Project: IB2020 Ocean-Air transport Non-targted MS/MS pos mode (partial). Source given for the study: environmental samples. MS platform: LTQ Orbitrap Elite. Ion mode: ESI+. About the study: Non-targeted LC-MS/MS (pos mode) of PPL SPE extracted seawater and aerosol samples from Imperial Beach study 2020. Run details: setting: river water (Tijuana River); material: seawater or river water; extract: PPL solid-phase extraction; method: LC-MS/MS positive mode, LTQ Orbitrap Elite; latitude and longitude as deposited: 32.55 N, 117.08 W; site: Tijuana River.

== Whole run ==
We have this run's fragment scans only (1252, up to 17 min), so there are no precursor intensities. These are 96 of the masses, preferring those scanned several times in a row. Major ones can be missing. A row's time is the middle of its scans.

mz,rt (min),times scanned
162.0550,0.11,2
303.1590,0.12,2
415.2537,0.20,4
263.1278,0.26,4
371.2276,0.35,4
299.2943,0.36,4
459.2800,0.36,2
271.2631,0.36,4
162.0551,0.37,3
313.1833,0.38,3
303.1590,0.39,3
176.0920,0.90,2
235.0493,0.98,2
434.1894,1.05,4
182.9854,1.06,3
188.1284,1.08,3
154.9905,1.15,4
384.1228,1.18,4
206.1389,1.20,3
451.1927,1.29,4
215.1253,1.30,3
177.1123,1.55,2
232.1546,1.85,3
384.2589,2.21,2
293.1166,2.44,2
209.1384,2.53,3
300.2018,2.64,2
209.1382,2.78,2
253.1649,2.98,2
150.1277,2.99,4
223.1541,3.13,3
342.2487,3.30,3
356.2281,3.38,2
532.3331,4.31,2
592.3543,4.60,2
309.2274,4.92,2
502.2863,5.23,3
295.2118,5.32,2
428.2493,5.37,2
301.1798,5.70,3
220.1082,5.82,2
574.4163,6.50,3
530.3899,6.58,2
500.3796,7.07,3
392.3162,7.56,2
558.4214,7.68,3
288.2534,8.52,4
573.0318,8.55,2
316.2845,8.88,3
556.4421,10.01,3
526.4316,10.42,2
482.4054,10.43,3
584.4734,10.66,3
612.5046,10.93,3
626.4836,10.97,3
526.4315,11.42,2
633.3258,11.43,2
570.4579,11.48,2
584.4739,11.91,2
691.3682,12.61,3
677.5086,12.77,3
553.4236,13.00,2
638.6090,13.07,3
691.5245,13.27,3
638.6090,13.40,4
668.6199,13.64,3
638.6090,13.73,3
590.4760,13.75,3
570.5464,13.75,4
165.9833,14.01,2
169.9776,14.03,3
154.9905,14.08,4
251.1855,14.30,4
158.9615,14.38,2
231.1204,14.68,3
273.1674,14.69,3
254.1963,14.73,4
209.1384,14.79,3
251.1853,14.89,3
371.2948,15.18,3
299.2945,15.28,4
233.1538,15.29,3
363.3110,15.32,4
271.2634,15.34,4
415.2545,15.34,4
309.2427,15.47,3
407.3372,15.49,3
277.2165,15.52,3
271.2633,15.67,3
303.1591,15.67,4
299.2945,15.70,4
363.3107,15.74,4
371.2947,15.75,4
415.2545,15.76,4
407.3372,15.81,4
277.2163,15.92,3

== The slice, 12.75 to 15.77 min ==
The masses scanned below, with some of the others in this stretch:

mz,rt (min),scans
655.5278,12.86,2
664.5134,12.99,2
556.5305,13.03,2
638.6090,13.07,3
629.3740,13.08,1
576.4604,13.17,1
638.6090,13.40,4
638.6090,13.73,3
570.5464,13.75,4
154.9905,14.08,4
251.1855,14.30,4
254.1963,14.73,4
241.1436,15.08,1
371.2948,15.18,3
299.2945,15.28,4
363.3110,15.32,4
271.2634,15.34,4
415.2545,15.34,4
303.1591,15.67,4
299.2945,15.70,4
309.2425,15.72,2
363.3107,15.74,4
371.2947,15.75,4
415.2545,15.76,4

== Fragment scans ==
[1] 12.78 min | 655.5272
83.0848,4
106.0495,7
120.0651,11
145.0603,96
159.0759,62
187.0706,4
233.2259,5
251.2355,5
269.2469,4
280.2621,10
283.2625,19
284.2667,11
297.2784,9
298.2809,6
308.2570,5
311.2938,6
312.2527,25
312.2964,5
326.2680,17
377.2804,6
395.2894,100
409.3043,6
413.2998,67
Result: Tentatively CC(C)CCCCCCCCCCCC(=O)OC(CCCCCCCCCCCC(C)C)CC(=O)NCC(=O)NC(CO)C(=O)O or a related isomer (C37H70N2O7, [M+H]+). Confidence 0.52. Class: Carboxylic acids and derivatives.
Structure candidates for C37H70N2O7 [M+H]+, most likely first:
- CC(C)CCCCCCCCCCCC(=O)OC(CCCCCCCCCCCC(C)C)CC(=O)NCC(=O)NC(CO)C(=O)O 29%
- NAGlySer 15:0/17:0, CCCCCCCCCCCCCCC(=O)OC(CCCCCCCC)CCCCCCCC(=O)NCC(=O)NC(CO)C(=O)O 6%
- something else 65%
Peaks:
- 413.2998 C22H41N2O5+
- 409.3043 C23H41N2O4+
- 395.2894 C22H39N2O4+
- 326.2680 C19H36NO3+
- 312.2527 C18H34NO3+
- 311.2938 C20H39O2+
- 308.2570 C19H34NO2+
- 297.2784 C19H37O2+
- 283.2625 C18H35O2+
- 280.2621 C18H34NO+
- 269.2469 C17H33O2+
- 251.2355 C17H31O+
- 233.2259 C17H29+
- 187.0706 C7H11N2O4+
- 159.0759 C6H11N2O3+
- 145.0603 C5H9N2O3+
- 120.0651 C4H10NO3+
- 106.0495 C3H8NO3+
- 83.0848 C6H11+

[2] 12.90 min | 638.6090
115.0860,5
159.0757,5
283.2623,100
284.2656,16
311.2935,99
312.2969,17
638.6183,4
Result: Ion formula probably C40H80NO4+. Confidence 0.85.
Peaks:
- 311.2935 C20H39O2+
- 283.2623 C18H35O2+

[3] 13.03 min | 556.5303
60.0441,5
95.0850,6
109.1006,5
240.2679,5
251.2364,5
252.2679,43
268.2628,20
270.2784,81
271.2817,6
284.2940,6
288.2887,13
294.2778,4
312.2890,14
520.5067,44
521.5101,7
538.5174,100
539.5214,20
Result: C34H70NO4+; most likely C34H69NO4 as [M+H]+. No structure assigned. Confidence 0.99. Class: Sphingolipids.
Peaks:
- 538.5174 C34H68NO3+
- 520.5067 C34H66NO2+
- 312.2890 C19H38NO2+
- 294.2778 C19H36NO+
- 288.2887 C17H38NO2+
- 284.2940 C18H38NO+
- 270.2784 C17H36NO+
- 268.2628 C17H34NO+
- 252.2679 C17H34N+
- 251.2364 C17H31O+
- 240.2679 C16H34N+
- 109.1006 C8H13+
- 95.0850 C7H11+
- 60.0441 C2H6NO+

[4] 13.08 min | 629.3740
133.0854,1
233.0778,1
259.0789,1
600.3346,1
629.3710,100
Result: Ion formula C38H55NaO4P+; adduct and structure open. Another ion of the same compound would help confirm this.

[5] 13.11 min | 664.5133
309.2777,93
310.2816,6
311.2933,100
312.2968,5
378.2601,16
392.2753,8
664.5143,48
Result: C37H71NNaO7+; most likely C37H71NO7 as [M+Na]+. No structure assigned. Confidence 0.85. Class: Carboxylic acids and derivatives.
Peaks:
- 664.5143 C37H71NNaO7+ (precursor)
- 392.2753 C21H39NNaO4+
- 378.2601 C20H37NNaO4+
- 311.2933 C20H39O2+
- 309.2777 C20H37O2+

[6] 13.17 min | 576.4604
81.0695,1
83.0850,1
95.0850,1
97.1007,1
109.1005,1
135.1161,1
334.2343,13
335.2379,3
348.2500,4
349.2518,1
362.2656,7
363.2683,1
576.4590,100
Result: C33H63NNaO5+; most likely C33H63NO5 as [M+Na]+. No structure assigned. Confidence 0.97. Class: Carboxylic acids and derivatives.
Structure candidates for C33H63NO5 [M+Na]+, most likely first:
- NAGly 15:0/16:0, CCCCCCCCCCCCCCC(=O)OC(CCCCCCCC)CCCCCCC(=O)NCC(=O)O 19%
- Topostin B-553, CCCCCCCCCCCCCC(CC(=O)NCC(=O)O)OC(=O)CCCCCCCCCCCC(C)C 6%
- CC(C)CCCCCCCCCCCC(=O)OC(CCCCCCCCCCC(C)C)CC(=O)NCC(=O)O 3%
- something else 72%
Peaks:
- 576.4590 C33H63NNaO5+ (precursor)
- 362.2656 C20H37NNaO3+
- 348.2500 C19H35NNaO3+
- 334.2343 C18H33NNaO3+
- 135.1161 C10H15+
- 109.1005 C8H13+
- 97.1007 C7H13+
- 95.0850 C7H11+
- 83.0850 C6H11+
- 81.0695 C6H9+

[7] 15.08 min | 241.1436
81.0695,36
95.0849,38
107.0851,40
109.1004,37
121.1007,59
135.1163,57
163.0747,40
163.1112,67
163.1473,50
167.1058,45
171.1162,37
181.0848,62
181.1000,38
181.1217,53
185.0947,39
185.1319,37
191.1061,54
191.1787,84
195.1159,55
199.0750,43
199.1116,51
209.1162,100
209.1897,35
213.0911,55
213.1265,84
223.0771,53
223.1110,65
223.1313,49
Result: C13H21O4+; most likely C13H20O4 as [M+H]+. No structure assigned. Confidence 0.79.
Peaks:
- 223.1313 C13H19O3+
- 209.1162 C12H17O3+
- 191.1061 C12H15O2+
- 181.1217 C11H17O2+
- 181.0848 C10H13O3+
- 167.1058 C10H15O2+
- 163.1473 C12H19+
- 163.1112 C11H15O+
- 163.0747 C10H11O2+
- 135.1163 C10H15+
- 121.1007 C9H13+
- 109.1004 C8H13+
- 107.0851 C8H11+
- 95.0849 C7H11+
- 81.0695 C6H9+

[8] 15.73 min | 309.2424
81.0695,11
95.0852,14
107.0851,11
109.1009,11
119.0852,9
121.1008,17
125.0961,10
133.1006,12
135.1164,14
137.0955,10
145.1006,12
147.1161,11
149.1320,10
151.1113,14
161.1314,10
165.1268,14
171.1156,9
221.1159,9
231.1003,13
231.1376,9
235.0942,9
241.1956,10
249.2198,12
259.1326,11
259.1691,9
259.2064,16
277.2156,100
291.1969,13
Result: Ion formula C19H33O3+; adduct and structure open. Confidence 0.99. Class: Fatty Acyls.
Peaks:
- 277.2156 C18H29O2+
- 249.2198 C17H29O+
- 165.1268 C11H17O+
- 161.1314 C12H17+
- 151.1113 C10H15O+
- 149.1320 C11H17+
- 147.1161 C11H15+
- 145.1006 C11H13+
- 137.0955 C9H13O+
- 135.1164 C10H15+
- 125.0961 C8H13O+
- 121.1008 C9H13+
- 119.0852 C9H11+
- 109.1009 C8H13+
- 107.0851 C8H11+
- 95.0852 C7H11+
- 81.0695 C6H9+

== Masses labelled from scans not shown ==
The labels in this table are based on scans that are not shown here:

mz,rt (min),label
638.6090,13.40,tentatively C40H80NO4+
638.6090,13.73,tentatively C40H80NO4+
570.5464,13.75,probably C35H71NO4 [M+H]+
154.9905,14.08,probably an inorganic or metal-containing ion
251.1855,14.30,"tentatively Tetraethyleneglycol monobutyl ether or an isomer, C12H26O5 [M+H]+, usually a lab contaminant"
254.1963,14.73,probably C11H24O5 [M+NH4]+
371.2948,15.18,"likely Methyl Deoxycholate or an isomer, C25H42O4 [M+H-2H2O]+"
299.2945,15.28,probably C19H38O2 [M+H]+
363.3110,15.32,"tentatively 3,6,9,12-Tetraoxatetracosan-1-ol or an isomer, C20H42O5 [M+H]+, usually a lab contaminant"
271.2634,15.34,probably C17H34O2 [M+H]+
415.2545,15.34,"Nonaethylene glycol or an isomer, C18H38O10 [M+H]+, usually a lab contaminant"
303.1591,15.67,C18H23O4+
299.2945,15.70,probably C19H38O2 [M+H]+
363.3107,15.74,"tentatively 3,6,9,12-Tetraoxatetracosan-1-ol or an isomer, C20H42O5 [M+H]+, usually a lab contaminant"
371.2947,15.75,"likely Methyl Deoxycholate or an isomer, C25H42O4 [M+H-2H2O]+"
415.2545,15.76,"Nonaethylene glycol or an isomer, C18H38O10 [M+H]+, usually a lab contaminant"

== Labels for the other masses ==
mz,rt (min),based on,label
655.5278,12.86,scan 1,"tentatively CC(C)CCCCCCCCCCCC(=O)OC(CCCCCCCCCCCC(C)C)CC(=O)NCC(=O)NC(CO)C(=O)O or an isomer, C37H70N2O7 [M+H]+"
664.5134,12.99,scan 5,probably C37H71NO7 [M+Na]+
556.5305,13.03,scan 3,probably C34H69NO4 [M+H]+
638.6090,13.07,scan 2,tentatively C40H80NO4+
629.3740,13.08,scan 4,probably C38H55NaO4P+
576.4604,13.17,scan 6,probably C33H63NO5 [M+Na]+
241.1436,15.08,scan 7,probably C13H20O4 [M+H]+
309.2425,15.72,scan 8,C19H33O3+